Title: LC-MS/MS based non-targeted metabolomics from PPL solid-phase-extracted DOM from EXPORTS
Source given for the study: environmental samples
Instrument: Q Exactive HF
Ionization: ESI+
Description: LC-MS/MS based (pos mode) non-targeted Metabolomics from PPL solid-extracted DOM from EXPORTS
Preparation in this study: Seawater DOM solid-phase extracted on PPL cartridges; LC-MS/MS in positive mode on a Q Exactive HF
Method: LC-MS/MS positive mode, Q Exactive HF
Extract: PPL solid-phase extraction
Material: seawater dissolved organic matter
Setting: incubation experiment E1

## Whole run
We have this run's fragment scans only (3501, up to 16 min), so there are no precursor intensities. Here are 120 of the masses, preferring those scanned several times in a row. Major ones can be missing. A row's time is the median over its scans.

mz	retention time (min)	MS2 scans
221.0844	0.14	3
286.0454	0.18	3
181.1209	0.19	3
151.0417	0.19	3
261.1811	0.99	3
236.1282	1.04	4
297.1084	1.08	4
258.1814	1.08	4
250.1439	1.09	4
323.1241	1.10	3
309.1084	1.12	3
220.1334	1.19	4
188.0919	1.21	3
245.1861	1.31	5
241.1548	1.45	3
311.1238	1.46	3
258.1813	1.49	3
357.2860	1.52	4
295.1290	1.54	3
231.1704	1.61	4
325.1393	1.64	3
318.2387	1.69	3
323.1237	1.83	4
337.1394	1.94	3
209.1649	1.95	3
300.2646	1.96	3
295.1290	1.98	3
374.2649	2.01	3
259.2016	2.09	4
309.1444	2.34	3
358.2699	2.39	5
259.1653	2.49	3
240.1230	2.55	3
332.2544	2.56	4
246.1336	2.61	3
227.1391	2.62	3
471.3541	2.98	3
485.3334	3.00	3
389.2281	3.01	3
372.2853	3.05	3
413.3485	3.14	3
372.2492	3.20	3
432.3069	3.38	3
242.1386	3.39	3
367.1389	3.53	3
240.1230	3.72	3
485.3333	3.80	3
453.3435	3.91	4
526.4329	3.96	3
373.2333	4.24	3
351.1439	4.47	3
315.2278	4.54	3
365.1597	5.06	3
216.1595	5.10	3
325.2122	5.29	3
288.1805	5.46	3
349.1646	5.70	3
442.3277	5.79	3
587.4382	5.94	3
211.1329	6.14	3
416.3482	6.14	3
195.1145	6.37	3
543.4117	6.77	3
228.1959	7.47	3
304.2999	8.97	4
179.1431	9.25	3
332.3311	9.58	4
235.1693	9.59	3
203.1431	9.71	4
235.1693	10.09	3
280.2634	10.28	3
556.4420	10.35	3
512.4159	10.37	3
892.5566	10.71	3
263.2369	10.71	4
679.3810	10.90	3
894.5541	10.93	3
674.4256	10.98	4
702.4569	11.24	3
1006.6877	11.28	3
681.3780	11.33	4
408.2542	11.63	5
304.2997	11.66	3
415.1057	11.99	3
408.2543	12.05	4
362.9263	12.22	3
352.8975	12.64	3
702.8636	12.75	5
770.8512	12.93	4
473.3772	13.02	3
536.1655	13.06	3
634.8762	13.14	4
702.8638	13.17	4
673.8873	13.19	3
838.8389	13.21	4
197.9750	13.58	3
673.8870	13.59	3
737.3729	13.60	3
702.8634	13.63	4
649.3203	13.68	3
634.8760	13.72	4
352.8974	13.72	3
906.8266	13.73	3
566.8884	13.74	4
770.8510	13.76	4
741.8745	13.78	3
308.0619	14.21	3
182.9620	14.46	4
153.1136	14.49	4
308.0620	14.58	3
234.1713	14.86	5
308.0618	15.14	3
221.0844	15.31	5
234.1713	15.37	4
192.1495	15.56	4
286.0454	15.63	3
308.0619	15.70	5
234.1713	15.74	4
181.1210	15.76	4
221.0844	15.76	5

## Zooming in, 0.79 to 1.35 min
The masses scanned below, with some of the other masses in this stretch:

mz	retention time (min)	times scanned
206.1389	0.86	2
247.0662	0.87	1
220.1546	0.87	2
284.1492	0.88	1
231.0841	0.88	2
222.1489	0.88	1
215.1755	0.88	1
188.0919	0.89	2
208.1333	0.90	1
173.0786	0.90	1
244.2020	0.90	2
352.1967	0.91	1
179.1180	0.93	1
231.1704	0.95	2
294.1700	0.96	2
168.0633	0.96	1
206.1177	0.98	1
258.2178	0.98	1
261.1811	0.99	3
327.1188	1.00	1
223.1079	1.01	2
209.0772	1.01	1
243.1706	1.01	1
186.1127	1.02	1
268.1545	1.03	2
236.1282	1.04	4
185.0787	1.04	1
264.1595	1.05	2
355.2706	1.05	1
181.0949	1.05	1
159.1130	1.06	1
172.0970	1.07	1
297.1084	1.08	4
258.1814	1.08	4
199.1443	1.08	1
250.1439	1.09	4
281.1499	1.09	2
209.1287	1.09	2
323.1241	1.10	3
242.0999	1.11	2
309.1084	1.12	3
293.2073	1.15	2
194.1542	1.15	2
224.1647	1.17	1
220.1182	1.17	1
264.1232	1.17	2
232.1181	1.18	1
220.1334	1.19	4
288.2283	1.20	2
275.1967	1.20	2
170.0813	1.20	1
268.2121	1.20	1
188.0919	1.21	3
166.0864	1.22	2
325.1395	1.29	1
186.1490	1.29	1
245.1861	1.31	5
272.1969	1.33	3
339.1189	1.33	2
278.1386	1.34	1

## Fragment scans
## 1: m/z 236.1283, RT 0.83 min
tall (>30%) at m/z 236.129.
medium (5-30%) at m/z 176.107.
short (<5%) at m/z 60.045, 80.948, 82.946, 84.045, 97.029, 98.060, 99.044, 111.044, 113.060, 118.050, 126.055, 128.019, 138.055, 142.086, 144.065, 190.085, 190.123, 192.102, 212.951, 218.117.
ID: Composition C13H18NO3+; not identified further. (p = 0.99).
Assigned peaks: 60.045 = C2H6NO+; 84.045 = C4H6NO+; 97.029 = C5H5O2+; 98.060 = C5H8NO+; 99.044 = C5H7O2+; 111.044 = C6H7O2+; 113.060 = C6H9O2+; 118.050 = C4H8NO3+; 126.055 = C6H8NO2+; 138.055 = C7H8NO2+; 142.086 = C7H12NO2+; 144.065 = C6H10NO3+; 176.107 = C11H14NO+; 190.123 = C12H16NO+; 192.102 = C11H14NO2+; 218.117 = C13H16NO2+; 236.129 = C13H18NO3+ precursor

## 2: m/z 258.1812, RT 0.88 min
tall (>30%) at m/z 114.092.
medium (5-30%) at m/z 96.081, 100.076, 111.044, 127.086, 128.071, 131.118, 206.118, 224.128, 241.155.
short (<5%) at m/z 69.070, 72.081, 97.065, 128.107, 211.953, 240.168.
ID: Likely formula C12H23N3O3 ([M+H]+, ion C12H24N3O3+). (p = 0.85).
Assigned peaks: 96.081 = C6H10N+; 100.076 = C5H10NO+; 111.044 = C6H7O2+; 114.092 = C6H12NO+; 127.086 = C6H11N2O+; 128.071 = C6H10NO2+; 131.118 = C6H15N2O+; 241.155 = C12H21N2O3+

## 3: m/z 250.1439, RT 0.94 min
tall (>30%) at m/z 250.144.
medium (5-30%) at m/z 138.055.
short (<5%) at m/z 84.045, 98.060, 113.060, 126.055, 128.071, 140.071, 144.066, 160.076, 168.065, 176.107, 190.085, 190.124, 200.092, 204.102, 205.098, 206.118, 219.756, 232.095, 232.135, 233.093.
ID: Composition C14H20NO3+; not identified further. (p = 0.95).
Assigned peaks: 84.045 = C4H6NO+; 98.060 = C5H8NO+; 113.060 = C6H9O2+; 126.055 = C6H8NO2+; 128.071 = C6H10NO2+; 138.055 = C7H8NO2+; 140.071 = C7H10NO2+; 144.066 = C6H10NO3+; 160.076 = C10H10NO+; 168.065 = C8H10NO3+; 176.107 = C11H14NO+; 190.124 = C12H16NO+; 204.102 = C12H14NO2+; 206.118 = C12H16NO2+; 232.135 = C14H18NO2+; 250.144 = C14H20NO3+ precursor

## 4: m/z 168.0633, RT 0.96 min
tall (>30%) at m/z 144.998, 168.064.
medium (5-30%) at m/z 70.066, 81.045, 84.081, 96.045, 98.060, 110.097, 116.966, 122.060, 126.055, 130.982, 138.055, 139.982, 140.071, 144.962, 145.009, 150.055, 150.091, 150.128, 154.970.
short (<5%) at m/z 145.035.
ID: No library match. No confident formula. By mass alone: 126.055 C6H8NO2+, 98.060 C5H8NO+, 96.045 C5H6NO+, 84.081 C5H10N+, 70.066 C4H8N+.

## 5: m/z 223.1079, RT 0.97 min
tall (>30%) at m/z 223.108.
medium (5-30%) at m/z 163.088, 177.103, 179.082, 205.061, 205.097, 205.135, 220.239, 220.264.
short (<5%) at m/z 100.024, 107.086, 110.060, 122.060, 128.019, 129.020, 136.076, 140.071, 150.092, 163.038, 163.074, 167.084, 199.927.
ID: Composition C11H15N2O3+; not identified further. (p = 0.96).
Assigned peaks: 107.086 = C8H11+; 110.060 = C6H8NO+; 122.060 = C7H8NO+; 136.076 = C8H10NO+; 140.071 = C7H10NO2+; 150.092 = C9H12NO+; 163.088 = C9H11N2O+; 177.103 = C10H13N2O+; 179.082 = C9H11N2O2+; 205.097 = C11H13N2O2+; 223.108 = C11H15N2O3+ precursor

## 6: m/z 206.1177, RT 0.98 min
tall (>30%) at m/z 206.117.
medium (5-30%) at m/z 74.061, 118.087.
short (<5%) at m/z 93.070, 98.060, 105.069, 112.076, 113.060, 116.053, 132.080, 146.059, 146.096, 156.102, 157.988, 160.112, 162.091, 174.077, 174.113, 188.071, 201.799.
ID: Composition C12H16NO2+; not identified further. (p = 0.95).
Assigned peaks: 74.061 = C3H8NO+; 93.070 = C7H9+; 98.060 = C5H8NO+; 105.069 = C8H9+; 112.076 = C6H10NO+; 113.060 = C6H9O2+; 118.087 = C5H12NO2+; 146.096 = C10H12N+; 156.102 = C8H14NO2+; 160.112 = C11H14N+; 206.117 = C12H16NO2+ precursor

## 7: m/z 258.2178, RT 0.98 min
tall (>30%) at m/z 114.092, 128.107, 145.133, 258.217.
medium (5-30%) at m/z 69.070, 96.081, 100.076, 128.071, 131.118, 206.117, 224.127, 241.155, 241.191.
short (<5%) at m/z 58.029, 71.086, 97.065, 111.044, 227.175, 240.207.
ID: Tentatively 6-amino-N-[6-(methylamino)-6-oxohexyl]hexanamide, CNC(=O)CCCCCNC(=O)CCCCCN (C13H27N3O2, [M+H]+). (p = 0.55).
Assigned peaks: 69.070 = C5H9+; 71.086 = C5H11+; 96.081 = C6H10N+; 100.076 = C5H10NO+; 111.044 = C6H7O2+; 114.092 = C6H12NO+; 128.071 = C6H10NO2+; 128.107 = C7H14NO+; 131.118 = C6H15N2O+; 145.133 = C7H17N2O+; 258.217 = C13H28N3O2+ precursor
Possible structures for C13H27N3O2 [M+H]+ (probability): 6-amino-N-[6-(methylamino)-6-oxohexyl]hexanamide, CNC(=O)CCCCCNC(=O)CCCCCN, p=55%; other, p=45%

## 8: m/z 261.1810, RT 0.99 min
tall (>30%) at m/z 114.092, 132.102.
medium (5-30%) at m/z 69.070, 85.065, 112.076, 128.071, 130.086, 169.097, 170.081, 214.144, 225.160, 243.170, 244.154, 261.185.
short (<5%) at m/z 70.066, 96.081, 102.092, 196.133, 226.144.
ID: Likely formula C12H24N2O4 ([M+H]+, ion C12H25N2O4+). (p = 0.97).
Assigned peaks: 69.070 = C5H9+; 85.065 = C5H9O+; 112.076 = C6H10NO+; 114.092 = C6H12NO+; 128.071 = C6H10NO2+; 130.086 = C6H12NO2+; 132.102 = C6H14NO2+; 196.133 = C11H18NO2+; 214.144 = C11H20NO3+; 225.160 = C12H21N2O2+; 226.144 = C12H20NO3+; 243.170 = C12H23N2O3+; 244.154 = C12H22NO4+; 261.185 = C12H25N2O4+ precursor

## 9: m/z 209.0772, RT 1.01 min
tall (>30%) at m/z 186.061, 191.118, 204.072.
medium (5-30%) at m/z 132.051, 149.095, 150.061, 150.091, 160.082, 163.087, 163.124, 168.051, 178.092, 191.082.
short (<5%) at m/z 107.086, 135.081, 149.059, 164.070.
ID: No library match. No confident formula.

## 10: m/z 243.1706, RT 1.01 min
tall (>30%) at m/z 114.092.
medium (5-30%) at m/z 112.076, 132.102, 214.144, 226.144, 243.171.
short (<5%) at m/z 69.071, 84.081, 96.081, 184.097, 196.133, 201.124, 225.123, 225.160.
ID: Comes out with scan 8, and together they fit one molecule, C12H24N2O4, as [M+H]+ there and [M+H-H2O]+ here. That would make the ion C12H23N2O3+.
Assigned peaks: 112.076 = C6H10NO+; 114.092 = C6H12NO+; 132.102 = C6H14NO2+; 196.133 = C11H18NO2+; 214.144 = C11H20NO3+; 226.144 = C12H20NO3+; 243.171 = C12H23N2O3+ precursor

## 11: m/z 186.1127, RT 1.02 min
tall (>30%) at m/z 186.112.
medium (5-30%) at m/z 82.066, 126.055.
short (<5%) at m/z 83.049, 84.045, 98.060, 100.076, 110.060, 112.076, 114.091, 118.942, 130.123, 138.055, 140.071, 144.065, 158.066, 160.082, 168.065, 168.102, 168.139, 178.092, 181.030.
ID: Composition C9H16NO3+; not identified further. (p = 0.99).
Assigned peaks: 82.066 = C5H8N+; 83.049 = C5H7O+; 84.045 = C4H6NO+; 98.060 = C5H8NO+; 100.076 = C5H10NO+; 110.060 = C6H8NO+; 112.076 = C6H10NO+; 114.091 = C6H12NO+; 126.055 = C6H8NO2+; 130.123 = C7H16NO+; 138.055 = C7H8NO2+; 140.071 = C7H10NO2+; 144.065 = C6H10NO3+; 168.102 = C9H14NO2+; 186.112 = C9H16NO3+ precursor

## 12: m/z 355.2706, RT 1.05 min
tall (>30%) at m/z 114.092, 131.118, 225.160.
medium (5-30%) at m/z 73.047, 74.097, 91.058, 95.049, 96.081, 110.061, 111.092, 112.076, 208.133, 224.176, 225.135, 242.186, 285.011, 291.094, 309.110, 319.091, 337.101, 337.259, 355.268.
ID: Likely formula C18H34N4O3 ([M+H]+, ion C18H35N4O3+). (p = 0.85).
Assigned peaks: 74.097 = C4H12N+; 95.049 = C6H7O+; 96.081 = C6H10N+; 110.061 = C6H8NO+; 111.092 = C6H11N2+; 112.076 = C6H10NO+; 114.092 = C6H12NO+; 131.118 = C6H15N2O+; 208.133 = C10H16N4O+•; 224.176 = C12H22N3O+; 225.135 = C10H17N4O2+; 225.160 = C12H21N2O2+; 242.186 = C12H24N3O2+; 355.268 = C18H35N4O3+ precursor

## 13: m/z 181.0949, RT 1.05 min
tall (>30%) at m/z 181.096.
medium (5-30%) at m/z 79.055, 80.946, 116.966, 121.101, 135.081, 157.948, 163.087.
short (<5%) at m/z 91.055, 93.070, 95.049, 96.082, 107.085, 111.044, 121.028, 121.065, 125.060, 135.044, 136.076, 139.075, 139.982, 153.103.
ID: Composition C7H14N2NaO2+; not identified further. This ion alone may not settle the call.

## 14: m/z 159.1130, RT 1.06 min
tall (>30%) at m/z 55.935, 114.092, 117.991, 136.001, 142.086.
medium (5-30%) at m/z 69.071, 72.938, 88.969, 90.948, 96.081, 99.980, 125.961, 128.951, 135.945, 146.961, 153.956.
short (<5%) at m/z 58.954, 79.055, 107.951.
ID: Best ion formula, uncertain: C7H15N2O2+. The call may need more than this one scan. Some main peaks are unassigned, so the spectrum may be mixed.

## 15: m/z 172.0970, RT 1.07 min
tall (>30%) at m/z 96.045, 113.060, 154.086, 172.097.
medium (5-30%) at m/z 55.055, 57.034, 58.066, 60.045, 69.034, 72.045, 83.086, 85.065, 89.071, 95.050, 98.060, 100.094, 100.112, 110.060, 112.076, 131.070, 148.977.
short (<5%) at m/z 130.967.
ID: Composition C8H14NO3+; not identified further. (p = 0.99).
Assigned peaks: 55.055 = C4H7+; 57.034 = C3H5O+; 58.066 = C3H8N+; 60.045 = C2H6NO+; 69.034 = C4H5O+; 72.045 = C3H6NO+; 83.086 = C6H11+; 85.065 = C5H9O+; 95.050 = C6H7O+; 96.045 = C5H6NO+; 98.060 = C5H8NO+; 100.112 = C6H14N+; 110.060 = C6H8NO+; 112.076 = C6H10NO+; 113.060 = C6H9O2+; 131.070 = C6H11O3+; 154.086 = C8H12NO2+; 172.097 = C8H14NO3+ precursor

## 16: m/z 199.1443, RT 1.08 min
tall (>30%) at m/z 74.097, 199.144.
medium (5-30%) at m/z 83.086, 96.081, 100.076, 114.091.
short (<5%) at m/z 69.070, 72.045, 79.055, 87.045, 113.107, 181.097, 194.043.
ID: Composition C10H19N2O2+; not identified further. (p = 0.97).
Assigned peaks: 69.070 = C5H9+; 72.045 = C3H6NO+; 74.097 = C4H12N+; 83.086 = C6H11+; 87.045 = C4H7O2+; 96.081 = C6H10N+; 100.076 = C5H10NO+; 113.107 = C6H13N2+; 114.091 = C6H12NO+; 199.144 = C10H19N2O2+ precursor

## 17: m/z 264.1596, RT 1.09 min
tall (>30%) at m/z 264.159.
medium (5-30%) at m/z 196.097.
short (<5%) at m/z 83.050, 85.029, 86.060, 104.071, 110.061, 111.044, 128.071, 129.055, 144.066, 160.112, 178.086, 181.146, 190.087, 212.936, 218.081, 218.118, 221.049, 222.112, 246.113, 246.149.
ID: Composition C15H22NO3+; not identified further. (p = 0.95).
Assigned peaks: 83.050 = C5H7O+; 85.029 = C4H5O2+; 86.060 = C4H8NO+; 104.071 = C4H10NO2+; 110.061 = C6H8NO+; 111.044 = C6H7O2+; 128.071 = C6H10NO2+; 129.055 = C6H9O3+; 144.066 = C6H10NO3+; 160.112 = C11H14N+; 178.086 = C10H12NO2+; 190.087 = C11H12NO2+; 196.097 = C10H14NO3+; 218.118 = C13H16NO2+; 222.112 = C12H16NO3+; 246.149 = C15H20NO2+; 264.159 = C15H22NO3+ precursor

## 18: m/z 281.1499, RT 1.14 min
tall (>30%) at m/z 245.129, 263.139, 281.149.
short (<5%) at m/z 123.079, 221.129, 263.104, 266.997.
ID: Composition C14H21N2O4+; not identified further. (p = 0.99).
Assigned peaks: 221.129 = C12H17N2O2+; 245.129 = C14H17N2O2+; 281.149 = C14H21N2O4+ precursor
Possible structures for C14H20N2O4 [M+H]+ (probability): NCCCC(NC(Cc1ccccc1)C(=O)O)C(=O)O, p=16%; 2,5-bis(propylamino)terephthalic acid, CCCNc1cc(C(=O)O)c(NCCC)cc1C(=O)O, p=9%; other, p=75%

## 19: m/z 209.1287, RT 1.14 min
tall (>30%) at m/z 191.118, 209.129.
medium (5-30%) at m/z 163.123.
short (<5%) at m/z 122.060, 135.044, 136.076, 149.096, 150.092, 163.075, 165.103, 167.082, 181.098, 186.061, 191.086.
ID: Composition C11H17N2O2+; not identified further. (p = 0.99).
Assigned peaks: 136.076 = C8H10NO+; 149.096 = C10H13O+; 150.092 = C9H12NO+; 163.075 = C10H11O2+; 163.123 = C10H15N2+; 165.103 = C9H13N2O+; 167.082 = C8H11N2O2+; 181.098 = C9H13N2O2+; 191.118 = C11H15N2O+; 209.129 = C11H17N2O2+ precursor

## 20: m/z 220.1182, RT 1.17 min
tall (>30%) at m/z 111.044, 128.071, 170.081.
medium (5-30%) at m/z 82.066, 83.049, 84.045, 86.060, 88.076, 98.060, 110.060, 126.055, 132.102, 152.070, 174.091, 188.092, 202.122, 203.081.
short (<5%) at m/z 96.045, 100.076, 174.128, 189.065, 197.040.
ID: Likely formula C9H17NO5 ([M+H]+, ion C9H18NO5+). (p = 0.97). Class: Organooxygen compounds.
Assigned peaks: 82.066 = C5H8N+; 83.049 = C5H7O+; 84.045 = C4H6NO+; 86.060 = C4H8NO+; 88.076 = C4H10NO+; 96.045 = C5H6NO+; 98.060 = C5H8NO+; 100.076 = C5H10NO+; 110.060 = C6H8NO+; 111.044 = C6H7O2+; 126.055 = C6H8NO2+; 128.071 = C6H10NO2+; 132.102 = C6H14NO2+; 170.081 = C8H12NO3+; 188.092 = C8H14NO4+

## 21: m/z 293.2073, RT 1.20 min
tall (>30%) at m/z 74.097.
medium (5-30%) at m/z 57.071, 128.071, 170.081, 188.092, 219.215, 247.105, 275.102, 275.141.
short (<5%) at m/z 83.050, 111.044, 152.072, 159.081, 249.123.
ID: Composition C13H29N2O5+; not identified further. This ion alone may not settle the call. (p = 0.93).
Assigned peaks: 57.071 = C4H9+; 74.097 = C4H12N+; 128.071 = C6H10NO2+

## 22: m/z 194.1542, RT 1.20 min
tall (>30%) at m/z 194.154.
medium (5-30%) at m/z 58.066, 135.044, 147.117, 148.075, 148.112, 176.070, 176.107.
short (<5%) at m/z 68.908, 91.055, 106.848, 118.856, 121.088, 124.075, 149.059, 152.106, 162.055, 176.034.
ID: Best ion formula, uncertain: C12H20NO+. This scan alone may not settle the call.

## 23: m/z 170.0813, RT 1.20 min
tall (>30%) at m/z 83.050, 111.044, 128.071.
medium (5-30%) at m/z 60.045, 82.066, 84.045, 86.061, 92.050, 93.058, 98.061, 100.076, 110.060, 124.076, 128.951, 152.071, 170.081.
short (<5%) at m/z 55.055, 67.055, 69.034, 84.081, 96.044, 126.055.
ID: Composition C8H12NO3+; not identified further. May be an in-source fragment. (p = 1.00).
Assigned peaks: 55.055 = C4H7+; 60.045 = C2H6NO+; 82.066 = C5H8N+; 83.050 = C5H7O+; 84.045 = C4H6NO+; 86.061 = C4H8NO+; 92.050 = C6H6N+; 98.061 = C5H8NO+; 100.076 = C5H10NO+; 110.060 = C6H8NO+; 111.044 = C6H7O2+; 124.076 = C7H10NO+; 126.055 = C6H8NO2+; 128.071 = C6H10NO2+; 152.071 = C8H10NO2+; 170.081 = C8H12NO3+ precursor

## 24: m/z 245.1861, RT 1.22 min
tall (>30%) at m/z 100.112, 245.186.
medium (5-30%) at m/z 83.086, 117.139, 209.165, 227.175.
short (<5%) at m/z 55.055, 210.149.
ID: Likely formula C12H24N2O3 ([M+H]+, ion C12H25N2O3+). (p = 0.99).
Assigned peaks: 55.055 = C4H7+; 83.086 = C6H11+; 100.112 = C6H14N+; 117.139 = C6H17N2+; 209.165 = C12H21N2O+; 227.175 = C12H23N2O2+; 245.186 = C12H25N2O3+ precursor
Possible structures for C12H24N2O3 [M+H]+ (probability): 6-(6-aminohexylamino)-6-oxohexanoic acid, NCCCCCCNC(=O)CCCCC(=O)O (in silico), p=22%; other, p=78%

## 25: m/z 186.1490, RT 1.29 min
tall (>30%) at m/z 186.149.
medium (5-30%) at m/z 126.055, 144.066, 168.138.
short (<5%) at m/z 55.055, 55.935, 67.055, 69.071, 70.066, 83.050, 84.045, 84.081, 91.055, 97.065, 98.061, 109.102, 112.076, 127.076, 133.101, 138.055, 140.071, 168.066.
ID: Likely formula C10H19NO2 ([M+H]+, ion C10H20NO2+). (p = 0.83).
Assigned peaks: 55.055 = C4H7+; 67.055 = C5H7+; 69.071 = C5H9+; 70.066 = C4H8N+; 83.050 = C5H7O+; 84.045 = C4H6NO+; 84.081 = C5H10N+; 91.055 = C7H7+; 97.065 = C6H9O+; 98.061 = C5H8NO+; 109.102 = C8H13+; 112.076 = C6H10NO+; 127.076 = C7H11O2+; 133.101 = C10H13+; 168.138 = C10H18NO+; 186.149 = C10H20NO2+ precursor

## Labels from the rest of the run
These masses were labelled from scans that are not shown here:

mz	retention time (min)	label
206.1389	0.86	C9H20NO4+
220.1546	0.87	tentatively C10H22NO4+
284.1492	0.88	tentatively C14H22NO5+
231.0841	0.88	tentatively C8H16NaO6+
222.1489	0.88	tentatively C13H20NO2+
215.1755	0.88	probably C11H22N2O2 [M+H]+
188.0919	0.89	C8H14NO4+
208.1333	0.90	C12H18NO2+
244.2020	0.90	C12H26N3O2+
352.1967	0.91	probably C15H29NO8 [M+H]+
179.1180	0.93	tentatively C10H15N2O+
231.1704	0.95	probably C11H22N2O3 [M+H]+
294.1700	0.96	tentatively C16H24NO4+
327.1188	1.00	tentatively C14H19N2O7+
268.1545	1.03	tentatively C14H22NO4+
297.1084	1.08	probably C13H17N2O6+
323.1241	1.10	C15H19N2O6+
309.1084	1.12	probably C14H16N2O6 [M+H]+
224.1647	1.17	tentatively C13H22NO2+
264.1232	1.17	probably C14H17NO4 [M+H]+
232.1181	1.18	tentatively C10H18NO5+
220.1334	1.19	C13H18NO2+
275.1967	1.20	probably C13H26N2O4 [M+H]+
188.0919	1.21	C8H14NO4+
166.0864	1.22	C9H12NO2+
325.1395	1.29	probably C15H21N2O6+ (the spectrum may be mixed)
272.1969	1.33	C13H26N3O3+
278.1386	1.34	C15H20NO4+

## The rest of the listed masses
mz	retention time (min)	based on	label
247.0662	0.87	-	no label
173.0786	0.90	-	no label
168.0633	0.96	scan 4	no label
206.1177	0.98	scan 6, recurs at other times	C12H16NO2+ (perhaps background, or a peak's tail)
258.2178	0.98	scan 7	tentatively 6-amino-N-[6-(methylamino)-6-oxohexyl]hexanamide, C13H27N3O2 [M+H]+, usually a lab contaminant
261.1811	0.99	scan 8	probably C12H24N2O4 [M+H]+
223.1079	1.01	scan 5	C11H15N2O3+
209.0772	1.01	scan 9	no label
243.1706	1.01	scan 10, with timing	probably [M+H-H2O]+ of the molecule that gives 261.1811 (C12H24N2O4)
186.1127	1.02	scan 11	C9H16NO3+
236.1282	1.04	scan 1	C13H18NO3+
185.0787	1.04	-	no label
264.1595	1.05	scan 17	C15H22NO3+
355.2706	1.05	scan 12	probably C18H34N4O3 [M+H]+
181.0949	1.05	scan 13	probably C7H14N2NaO2+
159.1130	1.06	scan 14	tentatively C7H15N2O2+ (the spectrum may be mixed)
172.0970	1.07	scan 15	C8H14NO3+
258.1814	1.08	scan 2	probably C12H23N3O3 [M+H]+
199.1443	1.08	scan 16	C10H19N2O2+
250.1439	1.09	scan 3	C14H20NO3+
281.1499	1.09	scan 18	C14H21N2O4+
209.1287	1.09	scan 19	C11H17N2O2+
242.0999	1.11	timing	probably [M+Na]+ of the molecule that gives 220.1182 (C9H17NO5)
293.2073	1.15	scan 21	probably C13H29N2O5+
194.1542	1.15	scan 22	tentatively C12H20NO+
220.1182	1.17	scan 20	probably C9H17NO5 [M+H]+
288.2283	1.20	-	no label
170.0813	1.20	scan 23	C8H12NO3+
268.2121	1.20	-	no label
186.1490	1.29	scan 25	probably C10H19NO2 [M+H]+
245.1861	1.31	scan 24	probably C12H24N2O3 [M+H]+
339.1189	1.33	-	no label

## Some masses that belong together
- At 0.99 min, 2 masses probably come from one molecule, C12H24N2O4: 261.1811 [M+H]+ and 243.1706 [M+H-H2O]+.
- At 1.17 min, 2 masses probably come from one molecule, C9H17NO5: 220.1182 [M+H]+ and 242.0999 [M+Na]+.